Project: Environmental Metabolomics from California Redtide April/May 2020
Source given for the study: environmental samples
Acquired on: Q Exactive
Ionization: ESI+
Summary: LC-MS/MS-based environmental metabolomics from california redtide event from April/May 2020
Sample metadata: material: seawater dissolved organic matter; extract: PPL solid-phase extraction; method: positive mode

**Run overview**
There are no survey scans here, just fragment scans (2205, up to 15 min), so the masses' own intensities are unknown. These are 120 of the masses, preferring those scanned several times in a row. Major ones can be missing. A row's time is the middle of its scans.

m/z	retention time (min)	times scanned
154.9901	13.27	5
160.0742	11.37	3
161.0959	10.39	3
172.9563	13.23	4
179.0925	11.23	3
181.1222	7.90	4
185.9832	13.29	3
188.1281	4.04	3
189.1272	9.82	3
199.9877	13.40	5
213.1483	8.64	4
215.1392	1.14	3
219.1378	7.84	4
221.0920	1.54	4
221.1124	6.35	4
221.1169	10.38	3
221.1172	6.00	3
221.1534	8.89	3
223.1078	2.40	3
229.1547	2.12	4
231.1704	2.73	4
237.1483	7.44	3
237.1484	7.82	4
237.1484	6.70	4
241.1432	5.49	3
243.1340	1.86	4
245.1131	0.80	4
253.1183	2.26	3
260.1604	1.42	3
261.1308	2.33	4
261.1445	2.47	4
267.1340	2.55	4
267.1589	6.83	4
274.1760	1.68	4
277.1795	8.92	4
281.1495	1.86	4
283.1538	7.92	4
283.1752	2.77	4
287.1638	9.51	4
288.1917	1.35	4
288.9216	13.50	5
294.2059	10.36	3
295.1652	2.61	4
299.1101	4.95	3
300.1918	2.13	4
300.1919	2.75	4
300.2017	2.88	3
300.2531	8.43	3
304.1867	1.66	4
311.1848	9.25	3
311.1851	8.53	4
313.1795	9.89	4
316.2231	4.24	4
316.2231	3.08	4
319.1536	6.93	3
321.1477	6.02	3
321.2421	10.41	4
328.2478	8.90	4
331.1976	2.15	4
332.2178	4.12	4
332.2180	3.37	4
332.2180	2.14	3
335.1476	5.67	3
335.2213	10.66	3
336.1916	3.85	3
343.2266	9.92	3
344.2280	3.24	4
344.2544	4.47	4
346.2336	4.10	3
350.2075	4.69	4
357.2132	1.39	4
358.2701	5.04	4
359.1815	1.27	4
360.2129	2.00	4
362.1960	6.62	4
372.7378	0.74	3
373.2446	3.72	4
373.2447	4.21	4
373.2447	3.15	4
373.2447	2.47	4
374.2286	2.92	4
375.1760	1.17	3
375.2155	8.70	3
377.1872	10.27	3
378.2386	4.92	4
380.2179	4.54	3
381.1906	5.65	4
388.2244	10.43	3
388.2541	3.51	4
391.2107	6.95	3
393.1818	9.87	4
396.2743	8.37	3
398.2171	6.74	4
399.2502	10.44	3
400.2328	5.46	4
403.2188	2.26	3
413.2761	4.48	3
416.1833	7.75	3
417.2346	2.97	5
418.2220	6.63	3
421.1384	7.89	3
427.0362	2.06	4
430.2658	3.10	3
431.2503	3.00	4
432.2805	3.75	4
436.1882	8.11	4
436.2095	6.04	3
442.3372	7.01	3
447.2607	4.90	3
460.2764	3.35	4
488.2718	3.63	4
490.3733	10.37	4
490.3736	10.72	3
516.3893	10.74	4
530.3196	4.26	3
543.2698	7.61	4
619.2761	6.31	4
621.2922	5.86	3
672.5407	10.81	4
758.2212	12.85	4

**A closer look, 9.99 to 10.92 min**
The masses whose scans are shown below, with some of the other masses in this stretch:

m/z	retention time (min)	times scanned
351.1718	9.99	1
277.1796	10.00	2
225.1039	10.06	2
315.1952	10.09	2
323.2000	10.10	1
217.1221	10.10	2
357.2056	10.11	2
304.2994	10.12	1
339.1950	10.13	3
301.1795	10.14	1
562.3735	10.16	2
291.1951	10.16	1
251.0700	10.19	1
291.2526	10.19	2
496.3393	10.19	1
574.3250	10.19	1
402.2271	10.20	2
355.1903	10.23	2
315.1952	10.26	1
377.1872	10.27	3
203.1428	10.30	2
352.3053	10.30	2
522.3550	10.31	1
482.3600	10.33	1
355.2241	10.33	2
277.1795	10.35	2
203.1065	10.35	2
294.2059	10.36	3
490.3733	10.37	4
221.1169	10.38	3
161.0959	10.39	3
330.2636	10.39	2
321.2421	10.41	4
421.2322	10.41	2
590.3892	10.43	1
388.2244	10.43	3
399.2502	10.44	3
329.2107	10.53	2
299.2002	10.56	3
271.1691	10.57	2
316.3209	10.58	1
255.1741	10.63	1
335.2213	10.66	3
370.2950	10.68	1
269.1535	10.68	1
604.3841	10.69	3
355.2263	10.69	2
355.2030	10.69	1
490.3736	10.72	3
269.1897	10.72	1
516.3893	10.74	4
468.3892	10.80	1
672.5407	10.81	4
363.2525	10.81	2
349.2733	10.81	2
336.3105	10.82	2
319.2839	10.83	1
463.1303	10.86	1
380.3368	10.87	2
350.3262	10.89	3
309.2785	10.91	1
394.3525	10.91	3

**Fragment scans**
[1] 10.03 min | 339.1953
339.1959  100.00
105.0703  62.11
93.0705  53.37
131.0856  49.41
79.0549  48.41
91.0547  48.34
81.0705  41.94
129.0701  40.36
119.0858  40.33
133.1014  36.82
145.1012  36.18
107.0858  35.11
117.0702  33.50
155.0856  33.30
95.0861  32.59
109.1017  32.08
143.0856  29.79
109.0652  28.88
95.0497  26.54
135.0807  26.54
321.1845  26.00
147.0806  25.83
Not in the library, but it fragments like Gestoden (C#CC1(O)C=CC2C3CC=C4CC(=O)CCC4C3CCC21CC) offset by +27.9949 = +CO. (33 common, 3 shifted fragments) So [M+H]+ of C22H26O3. The scaffold is a hypothesis.
Peak formulas, by exact mass: 79.0549 C6H7+ | 81.0705 C6H9+ | 91.0547 C7H7+ | 93.0705 C7H9+ | 95.0497 C6H7O+ | 95.0861 C7H11+ | 105.0703 C8H9+ | 107.0858 C8H11+ | 109.0652 C7H9O+ | 109.1017 C8H13+ | 117.0702 C9H9+ | 119.0858 C9H11+ | 129.0701 C10H9+ | 131.0856 C10H11+ | 133.1014 C10H13+ | 135.0807 C9H11O+ | 143.0856 C11H11+ | 145.1012 C11H13+ | 147.0806 C10H11O+ | 155.0856 C12H11+ | 321.1845 C22H25O2+ (H2O lost) | 339.1959 C22H27O3+ (precursor)

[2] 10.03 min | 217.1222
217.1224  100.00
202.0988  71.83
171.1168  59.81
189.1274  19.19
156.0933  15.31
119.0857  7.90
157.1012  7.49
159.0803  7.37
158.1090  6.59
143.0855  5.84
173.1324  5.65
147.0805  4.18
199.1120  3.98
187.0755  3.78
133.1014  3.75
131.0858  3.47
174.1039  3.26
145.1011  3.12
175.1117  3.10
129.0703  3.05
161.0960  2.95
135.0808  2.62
Ion formula C14H17O2+; adduct and structure open. Estimated probability 0.99.
Peak formulas, by exact mass: 119.0857 C9H11+ (C5H6O2 lost) | 129.0703 C10H9+ (C4H8O2 lost) | 131.0858 C10H11+ (C4H6O2 lost) | 133.1014 C10H13+ (C4H4O2 lost) | 143.0855 C11H11+ (C3H6O2 lost) | 145.1011 C11H13+ (C3H4O2 lost) | 147.0805 C10H11O+ (C4H6O lost) | 156.0933 C12H12+• | 157.1012 C12H13+ (C2H4O2 lost) | 159.0803 C11H11O+ (C3H6O lost) | 161.0960 C11H13O+ (C3H4O lost) | 171.1168 C13H15+ (CH2O2 lost) | 173.1324 C13H17+ (CO2 lost) | 175.1117 C12H15O+ (C2H2O lost) | 187.0755 C12H11O2+ (C2H6 lost) | 189.1274 C13H17O+ (CO lost) | 199.1120 C14H15O+ (H2O lost) | 202.0988 C13H14O2+• | 217.1224 C14H17O2+ (precursor)

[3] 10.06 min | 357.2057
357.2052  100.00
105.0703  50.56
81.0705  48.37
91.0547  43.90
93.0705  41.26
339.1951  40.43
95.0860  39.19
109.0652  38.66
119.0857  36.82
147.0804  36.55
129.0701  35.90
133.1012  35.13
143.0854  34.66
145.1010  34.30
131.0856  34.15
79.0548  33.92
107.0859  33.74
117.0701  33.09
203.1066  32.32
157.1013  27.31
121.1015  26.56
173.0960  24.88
Ion formula C22H29O4+; adduct and structure open. Estimated probability 1.00.
Peak formulas, by exact mass: 79.0548 C6H7+ | 81.0705 C6H9+ | 91.0547 C7H7+ | 93.0705 C7H9+ | 95.0860 C7H11+ | 105.0703 C8H9+ | 107.0859 C8H11+ | 109.0652 C7H9O+ | 117.0701 C9H9+ | 119.0857 C9H11+ | 121.1015 C9H13+ | 129.0701 C10H9+ | 131.0856 C10H11+ | 133.1012 C10H13+ | 143.0854 C11H11+ | 145.1010 C11H13+ | 147.0804 C10H11O+ | 157.1013 C12H13+ | 173.0960 C12H13O+ | 203.1066 C13H15O2+ | 339.1951 C22H27O3+ (H2O lost) | 357.2052 C22H29O4+ (precursor)

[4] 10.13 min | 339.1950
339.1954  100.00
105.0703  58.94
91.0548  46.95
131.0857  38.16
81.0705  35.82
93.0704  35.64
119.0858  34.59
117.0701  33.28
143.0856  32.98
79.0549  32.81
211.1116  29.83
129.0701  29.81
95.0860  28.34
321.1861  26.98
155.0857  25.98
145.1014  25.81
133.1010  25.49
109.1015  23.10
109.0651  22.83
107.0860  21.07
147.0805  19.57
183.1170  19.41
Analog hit: Gestoden | C#CC1(O)C=CC2C3CC=C4CC(=O)CCC4C3CCC21CC | [M+H]+ | delta +27.9949 | +CO. 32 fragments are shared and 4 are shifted. Formula C22H26O3, [M+H]+. The scaffold is a hypothesis.
Peak formulas, by exact mass: 79.0549 C6H7+ | 81.0705 C6H9+ | 91.0548 C7H7+ | 93.0704 C7H9+ | 95.0860 C7H11+ | 105.0703 C8H9+ | 107.0860 C8H11+ | 109.0651 C7H9O+ | 109.1015 C8H13+ | 117.0701 C9H9+ | 119.0858 C9H11+ | 129.0701 C10H9+ | 131.0857 C10H11+ | 133.1010 C10H13+ | 143.0856 C11H11+ | 145.1014 C11H13+ | 147.0805 C10H11O+ | 155.0857 C12H11+ | 183.1170 C14H15+ | 211.1116 C15H15O+ | 321.1861 C22H25O2+ (H2O lost) | 339.1954 C22H27O3+ (precursor)

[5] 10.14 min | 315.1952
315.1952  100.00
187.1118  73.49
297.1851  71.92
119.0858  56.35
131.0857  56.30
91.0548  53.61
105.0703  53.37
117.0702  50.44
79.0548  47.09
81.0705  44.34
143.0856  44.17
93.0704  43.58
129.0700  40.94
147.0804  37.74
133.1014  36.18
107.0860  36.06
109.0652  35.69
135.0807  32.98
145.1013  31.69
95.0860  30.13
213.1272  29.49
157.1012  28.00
Ion formula C20H27O3+; adduct and structure open. Estimated probability 1.00.
Peak formulas, by exact mass: 79.0548 C6H7+ | 81.0705 C6H9+ | 91.0548 C7H7+ | 93.0704 C7H9+ | 95.0860 C7H11+ | 105.0703 C8H9+ | 107.0860 C8H11+ | 109.0652 C7H9O+ | 117.0702 C9H9+ | 119.0858 C9H11+ | 129.0700 C10H9+ | 131.0857 C10H11+ | 133.1014 C10H13+ | 135.0807 C9H11O+ | 143.0856 C11H11+ | 145.1013 C11H13+ | 147.0804 C10H11O+ | 157.1012 C12H13+ | 187.1118 C13H15O+ | 213.1272 C15H17O+ | 297.1851 C20H25O2+ (H2O lost) | 315.1952 C20H27O3+ (precursor)

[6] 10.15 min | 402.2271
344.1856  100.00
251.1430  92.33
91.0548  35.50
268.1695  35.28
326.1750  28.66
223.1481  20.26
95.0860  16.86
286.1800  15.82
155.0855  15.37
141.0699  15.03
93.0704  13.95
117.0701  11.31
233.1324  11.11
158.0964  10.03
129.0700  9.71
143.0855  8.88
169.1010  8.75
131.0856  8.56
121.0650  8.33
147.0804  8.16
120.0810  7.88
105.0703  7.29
Ion formula C23H32NO5+; adduct and structure open. Estimated probability 0.95.
Peak formulas, by exact mass: 91.0548 C7H7+ | 93.0704 C7H9+ | 95.0860 C7H11+ | 105.0703 C8H9+ | 117.0701 C9H9+ | 120.0810 C8H10N+ | 121.0650 C8H9O+ | 129.0700 C10H9+ | 131.0856 C10H11+ | 141.0699 C11H9+ | 143.0855 C11H11+ | 147.0804 C10H11O+ | 155.0855 C12H11+ | 158.0964 C11H12N+ | 169.1010 C13H13+ | 223.1481 C17H19+ | 251.1430 C18H19O+ | 268.1695 C18H22NO+ | 286.1800 C18H24NO2+ | 326.1750 C20H24NO3+ (C3H8O2 lost) | 344.1856 C20H26NO4+ (C3H6O lost)

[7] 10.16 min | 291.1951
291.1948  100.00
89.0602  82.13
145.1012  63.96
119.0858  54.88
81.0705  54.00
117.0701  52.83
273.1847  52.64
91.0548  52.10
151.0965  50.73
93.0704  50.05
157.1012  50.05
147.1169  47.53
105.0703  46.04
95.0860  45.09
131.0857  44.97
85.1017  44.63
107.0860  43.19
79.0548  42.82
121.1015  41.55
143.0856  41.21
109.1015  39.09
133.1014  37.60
Ion formula C18H27O3+; adduct and structure open. Estimated probability 1.00.
Peak formulas, by exact mass: 79.0548 C6H7+ | 81.0705 C6H9+ | 85.1017 C6H13+ | 91.0548 C7H7+ | 93.0704 C7H9+ | 95.0860 C7H11+ | 105.0703 C8H9+ | 107.0860 C8H11+ | 109.1015 C8H13+ | 117.0701 C9H9+ | 119.0858 C9H11+ | 121.1015 C9H13+ | 131.0857 C10H11+ | 133.1014 C10H13+ | 143.0856 C11H11+ | 145.1012 C11H13+ | 147.1169 C11H15+ | 157.1012 C12H13+ | 273.1847 C18H25O2+ (H2O lost) | 291.1948 C18H27O3+ (precursor)

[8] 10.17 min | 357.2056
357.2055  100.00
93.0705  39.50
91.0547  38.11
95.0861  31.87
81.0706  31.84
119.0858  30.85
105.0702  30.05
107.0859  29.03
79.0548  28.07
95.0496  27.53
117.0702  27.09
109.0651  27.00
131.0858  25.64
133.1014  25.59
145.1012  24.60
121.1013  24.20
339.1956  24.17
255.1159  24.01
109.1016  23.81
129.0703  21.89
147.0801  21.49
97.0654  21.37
Ion formula C22H29O4+; adduct and structure open. Estimated probability 1.00.
Peak formulas, by exact mass: 79.0548 C6H7+ | 81.0706 C6H9+ | 91.0547 C7H7+ | 93.0705 C7H9+ | 95.0496 C6H7O+ | 95.0861 C7H11+ | 97.0654 C6H9O+ | 105.0702 C8H9+ | 107.0859 C8H11+ | 109.0651 C7H9O+ | 109.1016 C8H13+ | 117.0702 C9H9+ | 119.0858 C9H11+ | 121.1013 C9H13+ | 129.0703 C10H9+ | 131.0858 C10H11+ | 133.1014 C10H13+ | 145.1012 C11H13+ | 147.0801 C10H11O+ | 339.1956 C22H27O3+ (H2O lost) | 357.2055 C22H29O4+ (precursor)

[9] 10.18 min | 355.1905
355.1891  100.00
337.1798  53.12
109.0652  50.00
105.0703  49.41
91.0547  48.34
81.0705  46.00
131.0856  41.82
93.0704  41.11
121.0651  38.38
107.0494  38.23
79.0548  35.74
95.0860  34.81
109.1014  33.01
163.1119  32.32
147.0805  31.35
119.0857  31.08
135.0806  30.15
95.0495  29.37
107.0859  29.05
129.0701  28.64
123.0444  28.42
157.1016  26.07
Ion formula C22H27O4+; adduct and structure open. Estimated probability 0.97.
Peak formulas, by exact mass: 79.0548 C6H7+ | 81.0705 C6H9+ | 91.0547 C7H7+ | 93.0704 C7H9+ | 95.0495 C6H7O+ | 95.0860 C7H11+ | 105.0703 C8H9+ | 107.0494 C7H7O+ | 107.0859 C8H11+ | 109.0652 C7H9O+ | 109.1014 C8H13+ | 119.0857 C9H11+ | 121.0651 C8H9O+ | 123.0444 C7H7O2+ | 129.0701 C10H9+ | 131.0856 C10H11+ | 135.0806 C9H11O+ | 147.0805 C10H11O+ | 157.1016 C12H13+ | 163.1119 C11H15O+ | 337.1798 C22H25O3+ (H2O lost) | 355.1891 C22H27O4+ (precursor)

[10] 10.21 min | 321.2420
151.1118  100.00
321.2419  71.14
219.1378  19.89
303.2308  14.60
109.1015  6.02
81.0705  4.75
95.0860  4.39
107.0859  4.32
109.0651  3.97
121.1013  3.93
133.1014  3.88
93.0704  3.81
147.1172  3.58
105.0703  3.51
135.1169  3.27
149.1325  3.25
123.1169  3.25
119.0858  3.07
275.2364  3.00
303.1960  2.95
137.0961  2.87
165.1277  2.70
Likely formula C20H32O3 ([M+H]+, ion C20H33O3+). Estimated probability 0.83.
Possible structures for C20H32O3 [M+H]+ (probability): 26% 11-(3,4-dimethyl-5-propylfuran-2-yl)undec-10-enoic acid, CCCc1oc(C=CCCCCCCCCC(=O)O)c(C)c1C | 16% 6-Oxocativic acid, CC1=CC(=O)C2C(C)(C)CCCC2(C)C1CCC(C)CC(=O)O | 58% not listed
Peak formulas, by exact mass: 81.0705 C6H9+ | 95.0860 C7H11+ | 107.0859 C8H11+ | 109.1015 C8H13+ | 151.1118 C10H15O+ | 219.1378 C14H19O2+ | 321.2419 C20H33O3+ (precursor)

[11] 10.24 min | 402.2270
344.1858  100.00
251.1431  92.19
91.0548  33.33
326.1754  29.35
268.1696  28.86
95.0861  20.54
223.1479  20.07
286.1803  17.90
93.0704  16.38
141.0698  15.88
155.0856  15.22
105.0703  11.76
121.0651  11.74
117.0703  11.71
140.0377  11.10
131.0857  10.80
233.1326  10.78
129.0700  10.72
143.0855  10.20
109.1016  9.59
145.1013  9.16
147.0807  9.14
Ion formula C23H32NO5+; adduct and structure open. Estimated probability 0.95.
Peak formulas, by exact mass: 91.0548 C7H7+ | 93.0704 C7H9+ | 95.0861 C7H11+ | 105.0703 C8H9+ | 109.1016 C8H13+ | 117.0703 C9H9+ | 121.0651 C8H9O+ | 129.0700 C10H9+ | 131.0857 C10H11+ | 141.0698 C11H9+ | 143.0855 C11H11+ | 145.1013 C11H13+ | 147.0807 C10H11O+ | 155.0856 C12H11+ | 223.1479 C17H19+ | 251.1431 C18H19O+ | 268.1696 C18H22NO+ | 286.1803 C18H24NO2+ | 326.1754 C20H24NO3+ (C3H8O2 lost) | 344.1858 C20H26NO4+ (C3H6O lost)

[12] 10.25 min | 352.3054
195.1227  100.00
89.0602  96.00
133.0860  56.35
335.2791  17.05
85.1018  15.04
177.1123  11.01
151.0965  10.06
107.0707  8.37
Likely formula C18H38O5 ([M+NH4]+, ion C18H42NO5+). Estimated probability 0.98. Class: Organooxygen compounds.
Possible structures for C18H38O5 [M+NH4]+ (probability): 37% 2-[2-[2-(2-decoxyethoxy)ethoxy]ethoxy]ethanol, CCCCCCCCCCOCCOCCOCCOCCO | 5% 2-[2-[2-[2-(8-methylnonoxy)ethoxy]ethoxy]ethoxy]ethanol, CC(C)CCCCCCCOCCOCCOCCOCCO | 58% not listed
Peak formulas, by exact mass: 85.1018 C6H13+ | 107.0707 C4H11O3+ | 151.0965 C6H15O4+ | 195.1227 C8H19O5+ | 335.2791 C18H39O5+ (NH3 lost)

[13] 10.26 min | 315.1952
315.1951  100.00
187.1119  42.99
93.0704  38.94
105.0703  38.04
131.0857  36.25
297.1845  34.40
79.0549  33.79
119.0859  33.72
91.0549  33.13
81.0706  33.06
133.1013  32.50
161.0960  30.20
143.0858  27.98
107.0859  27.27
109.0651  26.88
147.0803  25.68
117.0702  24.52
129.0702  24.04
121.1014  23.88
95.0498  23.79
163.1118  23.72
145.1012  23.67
Ion formula C20H27O3+; adduct and structure open. Estimated probability 1.00.
Peak formulas, by exact mass: 79.0549 C6H7+ | 81.0706 C6H9+ | 91.0549 C7H7+ | 93.0704 C7H9+ | 95.0498 C6H7O+ | 105.0703 C8H9+ | 107.0859 C8H11+ | 109.0651 C7H9O+ | 117.0702 C9H9+ | 119.0859 C9H11+ | 121.1014 C9H13+ | 129.0702 C10H9+ | 131.0857 C10H11+ | 133.1013 C10H13+ | 143.0858 C11H11+ | 145.1012 C11H13+ | 147.0803 C10H11O+ | 161.0960 C11H13O+ | 163.1118 C11H15O+ | 187.1119 C13H15O+ | 297.1845 C20H25O2+ (H2O lost) | 315.1951 C20H27O3+ (precursor)

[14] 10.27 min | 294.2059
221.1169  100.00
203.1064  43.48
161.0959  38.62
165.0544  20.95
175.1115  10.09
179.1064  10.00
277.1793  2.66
Ion formula C17H28NO3+; adduct and structure open. Estimated probability 1.00. Class: Benzene and substituted derivatives.
Peak formulas, by exact mass: 161.0959 C11H13O+ | 165.0544 C9H9O3+ | 175.1115 C12H15O+ | 179.1064 C11H15O2+ | 221.1169 C13H17O3+ (C4H11N lost)

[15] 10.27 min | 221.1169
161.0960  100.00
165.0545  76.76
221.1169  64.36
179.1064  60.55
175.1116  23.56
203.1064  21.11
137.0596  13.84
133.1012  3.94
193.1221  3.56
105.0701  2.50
Ion formula C13H17O3+; adduct and structure open. Estimated probability 1.00.
Peak formulas, by exact mass: 137.0596 C8H9O2+ (C5H8O lost) | 161.0960 C11H13O+ (C2H4O2 lost) | 165.0545 C9H9O3+ (C4H8 lost) | 175.1116 C12H15O+ (CH2O2 lost) | 179.1064 C11H15O2+ (C2H2O lost) | 203.1064 C13H15O2+ (H2O lost) | 221.1169 C13H17O3+ (precursor)

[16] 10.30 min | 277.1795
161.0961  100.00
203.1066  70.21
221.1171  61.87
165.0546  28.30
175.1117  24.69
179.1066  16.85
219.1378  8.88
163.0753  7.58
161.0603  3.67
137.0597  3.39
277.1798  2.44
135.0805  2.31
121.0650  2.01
Ion formula C17H25O3+; adduct and structure open. Estimated probability 1.00.
Peak formulas, by exact mass: 161.0961 C11H13O+ | 163.0753 C10H11O2+ | 165.0546 C9H9O3+ | 175.1117 C12H15O+ | 179.1066 C11H15O2+ (C6H10O lost) | 203.1066 C13H15O2+ (C4H10O lost) | 219.1378 C14H19O2+ (C3H6O lost) | 221.1171 C13H17O3+ (C4H8 lost) | 277.1798 C17H25O3+ (precursor)

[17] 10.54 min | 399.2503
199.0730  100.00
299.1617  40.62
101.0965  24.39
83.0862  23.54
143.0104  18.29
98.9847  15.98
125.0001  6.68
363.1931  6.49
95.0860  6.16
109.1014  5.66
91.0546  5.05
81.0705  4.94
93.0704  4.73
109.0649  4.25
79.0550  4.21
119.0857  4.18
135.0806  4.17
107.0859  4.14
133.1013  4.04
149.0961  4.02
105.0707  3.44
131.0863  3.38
[M+H]+ of C18H39O7P. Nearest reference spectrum Tri(butoxyethyl)phosphate, CCCCOCCOP(=O)(OCCOCCCC)OCCOCCCC; the fit is partial, so an isomer is as likely. (Organic acids and derivatives > Organic phosphoric acids and derivatives).
Peak formulas, by exact mass: 83.0862 C6H11+ | 98.9847 H4O4P+ | 101.0965 C6H13O+ | 125.0001 C2H6O4P+ | 143.0104 C2H8O5P+ | 199.0730 C6H16O5P+ | 299.1617 C12H28O6P+

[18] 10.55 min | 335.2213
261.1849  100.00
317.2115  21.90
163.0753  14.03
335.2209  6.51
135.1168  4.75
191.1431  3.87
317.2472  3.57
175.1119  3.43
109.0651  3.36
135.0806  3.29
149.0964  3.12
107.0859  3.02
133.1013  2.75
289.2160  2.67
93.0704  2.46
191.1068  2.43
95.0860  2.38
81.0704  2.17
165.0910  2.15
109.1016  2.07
Ion formula C20H31O4+; adduct and structure open. Estimated probability 1.00.
Peak formulas, by exact mass: 135.1168 C10H15+ | 163.0753 C10H11O2+ | 261.1849 C17H25O2+ (C3H6O2 lost) | 317.2115 C20H29O3+ (H2O lost) | 335.2209 C20H31O4+ (precursor)

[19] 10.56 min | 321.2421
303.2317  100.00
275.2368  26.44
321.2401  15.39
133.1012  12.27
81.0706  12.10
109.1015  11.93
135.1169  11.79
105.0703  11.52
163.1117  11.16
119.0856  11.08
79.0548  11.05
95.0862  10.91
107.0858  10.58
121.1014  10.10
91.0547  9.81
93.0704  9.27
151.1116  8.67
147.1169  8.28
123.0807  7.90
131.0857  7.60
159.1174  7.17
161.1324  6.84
Likely formula C20H32O3 ([M+H]+, ion C20H33O3+). Estimated probability 0.88.
Possible structures for C20H32O3 [M+H]+ (probability): 34% 12,15-Epoxy-13,14-dimethyloctadeca-12,14,16-trienoic acid, CC=Cc1oc(CCCCCCCCCCC(=O)O)c(C)c1C | 6% 6-Oxocativic acid, CC1=CC(=O)C2C(C)(C)CCCC2(C)C1CCC(C)CC(=O)O | 60% not listed
Peak formulas, by exact mass: 79.0548 C6H7+ | 81.0706 C6H9+ | 91.0547 C7H7+ | 93.0704 C7H9+ | 95.0862 C7H11+ | 105.0703 C8H9+ | 107.0858 C8H11+ | 109.1015 C8H13+ | 119.0856 C9H11+ | 121.1014 C9H13+ | 123.0807 C8H11O+ | 131.0857 C10H11+ | 133.1012 C10H13+ | 135.1169 C10H15+ | 147.1169 C11H15+ | 151.1116 C10H15O+ | 159.1174 C12H15+ | 161.1324 C12H17+ | 163.1117 C11H15O+ | 275.2368 C19H31O+ (CH2O2 lost) | 303.2317 C20H31O2+ (H2O lost) | 321.2401 C20H33O3+ (precursor)

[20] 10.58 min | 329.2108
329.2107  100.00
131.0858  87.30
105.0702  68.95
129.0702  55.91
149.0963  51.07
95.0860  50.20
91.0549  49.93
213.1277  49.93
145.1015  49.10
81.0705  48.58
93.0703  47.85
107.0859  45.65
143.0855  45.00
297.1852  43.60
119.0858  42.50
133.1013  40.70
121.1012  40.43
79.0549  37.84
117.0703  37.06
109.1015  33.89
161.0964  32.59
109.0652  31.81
Ion formula C21H29O3+; adduct and structure open. Estimated probability 1.00.
Peak formulas, by exact mass: 79.0549 C6H7+ | 81.0705 C6H9+ | 91.0549 C7H7+ | 93.0703 C7H9+ | 95.0860 C7H11+ | 105.0702 C8H9+ | 107.0859 C8H11+ | 109.0652 C7H9O+ | 109.1015 C8H13+ | 117.0703 C9H9+ | 119.0858 C9H11+ | 121.1012 C9H13+ | 129.0702 C10H9+ | 131.0858 C10H11+ | 133.1013 C10H13+ | 143.0855 C11H11+ | 145.1015 C11H13+ | 149.0963 C10H13O+ | 161.0964 C11H13O+ | 213.1277 C15H17O+ | 297.1852 C20H25O2+ (CH4O lost) | 329.2107 C21H29O3+ (precursor)

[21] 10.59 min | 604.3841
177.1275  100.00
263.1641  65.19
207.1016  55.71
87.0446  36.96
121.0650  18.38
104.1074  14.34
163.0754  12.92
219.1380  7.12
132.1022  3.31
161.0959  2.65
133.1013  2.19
Cc1cc(CCC(=O)OCCOCCOCCOC(=O)CCc2cc(C)c(O)c(C(C)(C)C)c2)cc(C(C)(C)C)c1O or a close isomer (C34H50O8, [M+NH4]+). Estimated probability 0.92. Class: Benzene and substituted derivatives.
Possible structures for C34H50O8 [M+NH4]+ (probability): 44% Cc1cc(CCC(=O)OCCOCCOCCOC(=O)CCc2cc(C)c(O)c(C(C)(C)C)c2)cc(C(C)(C)C)c1O | 56% not listed
Peak formulas, by exact mass: 87.0446 C4H7O2+ | 121.0650 C8H9O+ | 163.0754 C10H11O2+ | 177.1275 C12H17O+ | 207.1016 C12H15O3+ | 219.1380 C14H19O2+ | 263.1641 C16H23O3+

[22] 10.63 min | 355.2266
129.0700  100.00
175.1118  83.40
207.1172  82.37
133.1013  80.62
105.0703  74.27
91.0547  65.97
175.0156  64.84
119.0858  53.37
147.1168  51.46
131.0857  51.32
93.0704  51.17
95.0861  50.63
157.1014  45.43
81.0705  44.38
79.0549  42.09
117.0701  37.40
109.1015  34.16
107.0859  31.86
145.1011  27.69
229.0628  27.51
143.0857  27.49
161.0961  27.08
Ion formula C23H31O3+; adduct and structure open. Estimated probability 1.00.
Peak formulas, by exact mass: 79.0549 C6H7+ | 81.0705 C6H9+ | 91.0547 C7H7+ | 93.0704 C7H9+ | 95.0861 C7H11+ | 105.0703 C8H9+ | 107.0859 C8H11+ | 109.1015 C8H13+ | 117.0701 C9H9+ | 119.0858 C9H11+ | 129.0700 C10H9+ | 131.0857 C10H11+ | 133.1013 C10H13+ | 143.0857 C11H11+ | 145.1011 C11H13+ | 147.1168 C11H15+ | 157.1014 C12H13+ | 161.0961 C11H13O+ | 175.1118 C12H15O+ | 207.1172 C16H15+

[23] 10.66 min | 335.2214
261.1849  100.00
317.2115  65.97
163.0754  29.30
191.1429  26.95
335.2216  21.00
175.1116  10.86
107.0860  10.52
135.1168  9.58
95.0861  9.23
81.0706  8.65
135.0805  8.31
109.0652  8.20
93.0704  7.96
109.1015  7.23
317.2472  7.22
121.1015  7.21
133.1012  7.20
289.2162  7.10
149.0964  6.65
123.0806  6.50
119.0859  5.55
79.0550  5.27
Ion formula C20H31O4+; adduct and structure open. Estimated probability 1.00.
Peak formulas, by exact mass: 79.0550 C6H7+ | 81.0706 C6H9+ | 93.0704 C7H9+ | 95.0861 C7H11+ | 107.0860 C8H11+ | 109.0652 C7H9O+ | 109.1015 C8H13+ | 119.0859 C9H11+ | 121.1015 C9H13+ | 123.0806 C8H11O+ | 133.1012 C10H13+ | 135.0805 C9H11O+ | 135.1168 C10H15+ | 149.0964 C10H13O+ | 163.0754 C10H11O2+ | 175.1116 C12H15O+ | 191.1429 C13H19O+ | 261.1849 C17H25O2+ (C3H6O2 lost) | 289.2162 C19H29O2+ (CH2O2 lost) | 317.2115 C20H29O3+ (H2O lost) | 335.2216 C20H31O4+ (precursor)

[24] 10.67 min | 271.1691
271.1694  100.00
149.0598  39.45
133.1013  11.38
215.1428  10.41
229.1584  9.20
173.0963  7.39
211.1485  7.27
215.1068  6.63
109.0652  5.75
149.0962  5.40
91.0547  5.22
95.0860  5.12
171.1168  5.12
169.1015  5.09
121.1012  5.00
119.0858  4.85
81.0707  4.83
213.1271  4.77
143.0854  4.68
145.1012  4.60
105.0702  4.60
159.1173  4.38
Ion formula C18H23O2+; adduct and structure open. Estimated probability 1.00.
Peak formulas, by exact mass: 81.0707 C6H9+ | 91.0547 C7H7+ | 95.0860 C7H11+ | 105.0702 C8H9+ | 109.0652 C7H9O+ | 119.0858 C9H11+ | 121.1012 C9H13+ | 133.1013 C10H13+ | 143.0854 C11H11+ | 145.1012 C11H13+ | 149.0598 C9H9O2+ | 149.0962 C10H13O+ | 159.1173 C12H15+ | 169.1015 C13H13+ | 171.1168 C13H15+ | 173.0963 C12H13O+ (C6H10O lost) | 211.1485 C16H19+ (C2H4O2 lost) | 213.1271 C15H17O+ (C3H6O lost) | 215.1068 C14H15O2+ (C4H8 lost) | 215.1428 C15H19O+ (C3H4O lost) | 229.1584 C16H21O+ (C2H2O lost) | 271.1694 C18H23O2+ (precursor)

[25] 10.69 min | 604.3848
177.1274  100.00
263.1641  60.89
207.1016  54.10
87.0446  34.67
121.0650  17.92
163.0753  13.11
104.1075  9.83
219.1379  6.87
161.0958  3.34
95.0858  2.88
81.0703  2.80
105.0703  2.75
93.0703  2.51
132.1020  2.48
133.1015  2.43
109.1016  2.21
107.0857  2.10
Cc1cc(CCC(=O)OCCOCCOCCOC(=O)CCc2cc(C)c(O)c(C(C)(C)C)c2)cc(C(C)(C)C)c1O or a close isomer (C34H50O8, [M+NH4]+). Estimated probability 0.92. Class: Benzene and substituted derivatives.
Possible structures for C34H50O8 [M+NH4]+ (probability): 44% Cc1cc(CCC(=O)OCCOCCOCCOC(=O)CCc2cc(C)c(O)c(C(C)(C)C)c2)cc(C(C)(C)C)c1O | 56% not listed
Peak formulas, by exact mass: 87.0446 C4H7O2+ | 121.0650 C8H9O+ | 163.0753 C10H11O2+ | 177.1274 C12H17O+ | 207.1016 C12H15O3+ | 219.1379 C14H19O2+ | 263.1641 C16H23O3+

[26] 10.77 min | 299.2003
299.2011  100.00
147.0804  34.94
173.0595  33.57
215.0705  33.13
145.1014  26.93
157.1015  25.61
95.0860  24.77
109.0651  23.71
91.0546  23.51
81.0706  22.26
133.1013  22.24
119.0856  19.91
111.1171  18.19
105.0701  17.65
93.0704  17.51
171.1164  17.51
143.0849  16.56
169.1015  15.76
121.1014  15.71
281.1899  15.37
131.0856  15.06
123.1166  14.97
Ion formula C20H27O2+; adduct and structure open. Estimated probability 1.00.
Possible structures for C20H28O3 [M+H-H2O]+ (probability): 10% 5,6-epoxyretinoate, CC(C=CC12OC1(C)CCCC2(C)C)=CC=CC(C)=CC(=O)O | 7% hydroxyretinoate, CC(C=CC1=C(C)C(O)CCC1(C)C)=CC=CC(C)=CC(=O)O | 5% CC(C#CC1(O)C(C)CCCC1(C)C)=CC=CC(C)=CC(=O)O | 78% not listed
Peak formulas, by exact mass: 81.0706 C6H9+ | 91.0546 C7H7+ | 93.0704 C7H9+ | 95.0860 C7H11+ | 105.0701 C8H9+ | 109.0651 C7H9O+ | 111.1171 C8H15+ | 119.0856 C9H11+ | 121.1014 C9H13+ | 123.1166 C9H15+ | 131.0856 C10H11+ | 133.1013 C10H13+ | 143.0849 C11H11+ | 145.1014 C11H13+ | 147.0804 C10H11O+ | 157.1015 C12H13+ | 169.1015 C13H13+ | 171.1164 C13H15+ | 173.0595 C11H9O2+ | 281.1899 C20H25O+ (H2O lost) | 299.2011 C20H27O2+ (precursor)

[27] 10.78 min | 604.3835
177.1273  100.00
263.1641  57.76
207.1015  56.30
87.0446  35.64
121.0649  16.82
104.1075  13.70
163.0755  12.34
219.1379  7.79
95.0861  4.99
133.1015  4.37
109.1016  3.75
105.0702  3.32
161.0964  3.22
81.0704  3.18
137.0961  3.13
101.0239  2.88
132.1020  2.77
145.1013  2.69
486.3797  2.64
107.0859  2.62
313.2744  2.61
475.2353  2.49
Cc1cc(CCC(=O)OCCOCCOCCOC(=O)CCc2cc(C)c(O)c(C(C)(C)C)c2)cc(C(C)(C)C)c1O or a close isomer (C34H50O8, [M+NH4]+). Estimated probability 0.90. Class: Benzene and substituted derivatives.
Possible structures for C34H50O8 [M+NH4]+ (probability): 43% Cc1cc(CCC(=O)OCCOCCOCCOC(=O)CCc2cc(C)c(O)c(C(C)(C)C)c2)cc(C(C)(C)C)c1O | 57% not listed
Peak formulas, by exact mass: 87.0446 C4H7O2+ | 95.0861 C7H11+ | 121.0649 C8H9O+ | 133.1015 C10H13+ | 163.0755 C10H11O2+ | 177.1273 C12H17O+ | 207.1015 C12H15O3+ | 219.1379 C14H19O2+ | 263.1641 C16H23O3+

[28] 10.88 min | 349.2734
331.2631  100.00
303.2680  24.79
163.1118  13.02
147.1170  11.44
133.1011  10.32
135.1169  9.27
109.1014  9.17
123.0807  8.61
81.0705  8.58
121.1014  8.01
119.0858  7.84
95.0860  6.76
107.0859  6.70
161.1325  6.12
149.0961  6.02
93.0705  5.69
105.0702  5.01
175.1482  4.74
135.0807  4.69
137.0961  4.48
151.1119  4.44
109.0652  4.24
Ion formula C22H37O3+; adduct and structure open. Estimated probability 1.00.
Possible structures for C22H36O3 [M+H]+ (probability): 6% CC=Cc1oc(CCCCCCCCCCCCC(=O)O)c(C)c1C (in silico) | 6% CCCC=Cc1oc(CCCCCCCCCCC(=O)O)c(C)c1C | 88% not listed
Peak formulas, by exact mass: 81.0705 C6H9+ | 93.0705 C7H9+ | 95.0860 C7H11+ | 105.0702 C8H9+ | 107.0859 C8H11+ | 109.0652 C7H9O+ | 109.1014 C8H13+ | 119.0858 C9H11+ | 121.1014 C9H13+ | 123.0807 C8H11O+ | 133.1011 C10H13+ | 135.0807 C9H11O+ | 135.1169 C10H15+ | 137.0961 C9H13O+ | 147.1170 C11H15+ | 149.0961 C10H13O+ | 151.1119 C10H15O+ | 161.1325 C12H17+ | 163.1118 C11H15O+ | 175.1482 C13H19+ | 303.2680 C21H35O+ (CH2O2 lost) | 331.2631 C22H35O2+ (H2O lost)

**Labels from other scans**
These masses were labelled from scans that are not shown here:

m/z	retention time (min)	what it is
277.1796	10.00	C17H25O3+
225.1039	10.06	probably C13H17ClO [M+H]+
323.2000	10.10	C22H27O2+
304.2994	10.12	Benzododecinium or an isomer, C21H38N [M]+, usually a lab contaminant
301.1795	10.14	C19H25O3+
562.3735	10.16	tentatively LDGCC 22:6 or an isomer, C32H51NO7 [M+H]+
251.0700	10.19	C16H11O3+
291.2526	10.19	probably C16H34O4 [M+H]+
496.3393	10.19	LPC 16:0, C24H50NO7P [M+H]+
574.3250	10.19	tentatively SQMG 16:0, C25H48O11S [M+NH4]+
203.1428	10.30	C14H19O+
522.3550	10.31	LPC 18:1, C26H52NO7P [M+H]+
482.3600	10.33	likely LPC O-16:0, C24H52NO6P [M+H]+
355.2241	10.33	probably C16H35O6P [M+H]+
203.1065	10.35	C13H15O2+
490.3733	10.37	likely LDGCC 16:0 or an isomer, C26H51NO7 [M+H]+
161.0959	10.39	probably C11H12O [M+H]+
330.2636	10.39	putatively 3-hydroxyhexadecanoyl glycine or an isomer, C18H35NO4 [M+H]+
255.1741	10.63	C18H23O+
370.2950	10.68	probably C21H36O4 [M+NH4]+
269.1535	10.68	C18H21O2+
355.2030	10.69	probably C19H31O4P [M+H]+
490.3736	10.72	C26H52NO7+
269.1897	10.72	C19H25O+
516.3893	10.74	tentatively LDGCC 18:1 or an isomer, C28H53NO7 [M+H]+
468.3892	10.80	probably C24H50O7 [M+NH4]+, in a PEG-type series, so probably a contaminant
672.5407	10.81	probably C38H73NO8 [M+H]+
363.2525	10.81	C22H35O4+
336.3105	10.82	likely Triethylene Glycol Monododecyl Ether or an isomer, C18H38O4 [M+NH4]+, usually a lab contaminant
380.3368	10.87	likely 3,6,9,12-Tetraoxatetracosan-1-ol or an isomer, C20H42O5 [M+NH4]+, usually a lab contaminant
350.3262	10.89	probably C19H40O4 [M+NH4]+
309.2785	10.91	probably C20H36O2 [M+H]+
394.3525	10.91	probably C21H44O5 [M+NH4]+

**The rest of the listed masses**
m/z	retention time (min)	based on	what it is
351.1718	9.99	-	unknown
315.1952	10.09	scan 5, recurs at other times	C20H27O3+ (perhaps background, or a peak's tail)
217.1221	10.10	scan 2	C14H17O2+
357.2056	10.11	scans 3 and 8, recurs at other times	C22H29O4+ (perhaps background, or a peak's tail)
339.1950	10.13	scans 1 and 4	probably C22H26O3 [M+H]+
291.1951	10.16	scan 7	C18H27O3+
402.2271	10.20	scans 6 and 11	C23H32NO5+
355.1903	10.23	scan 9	C22H27O4+
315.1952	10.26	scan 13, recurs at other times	C20H27O3+ (perhaps background, or a peak's tail)
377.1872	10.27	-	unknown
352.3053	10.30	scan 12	probably C18H38O5 [M+NH4]+
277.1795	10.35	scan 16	C17H25O3+
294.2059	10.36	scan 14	C17H28NO3+
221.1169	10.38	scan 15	C13H17O3+
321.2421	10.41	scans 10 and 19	probably C20H32O3 [M+H]+
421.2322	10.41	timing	probably [M+Na]+ of the molecule that gives 399.2502 (tentatively Tri(butoxyethyl)phosphate or an isomer), usually a lab contaminant
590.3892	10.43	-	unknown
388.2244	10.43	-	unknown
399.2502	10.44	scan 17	tentatively Tri(butoxyethyl)phosphate or an isomer, C18H39O7P [M+H]+, usually a lab contaminant
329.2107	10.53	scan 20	C21H29O3+
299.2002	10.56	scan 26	C20H27O2+
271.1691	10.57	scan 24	C18H23O2+
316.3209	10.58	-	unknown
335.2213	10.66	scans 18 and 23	C20H31O4+
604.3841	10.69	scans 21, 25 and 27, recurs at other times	Cc1cc(CCC(=O)OCCOCCOCCOC(=O)CCc2cc(C)c(O)c(C(C)(C)C)c2)cc(C(C)(C)C)c1O or an isomer, C34H50O8 [M+NH4]+, usually a lab contaminant (perhaps background, or a peak's tail)
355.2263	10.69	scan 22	C23H31O3+
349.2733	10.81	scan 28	C22H37O3+
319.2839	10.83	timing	probably [M+H]+ of the molecule that gives 336.3105 (likely Triethylene Glycol Monododecyl Ether or an isomer), usually a lab contaminant
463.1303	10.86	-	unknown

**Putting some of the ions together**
- At 10.44 min, 2 masses probably come from one molecule, tentatively Tri(butoxyethyl)phosphate or an isomer (C18H39O7P), usually a lab contaminant: 399.2502 [M+H]+ and 421.2322 [M+Na]+.
- At 10.82 min, 2 masses probably come from one molecule, likely Triethylene Glycol Monododecyl Ether or an isomer (C18H38O4), usually a lab contaminant: 336.3105 [M+NH4]+ and 319.2839 [M+H]+.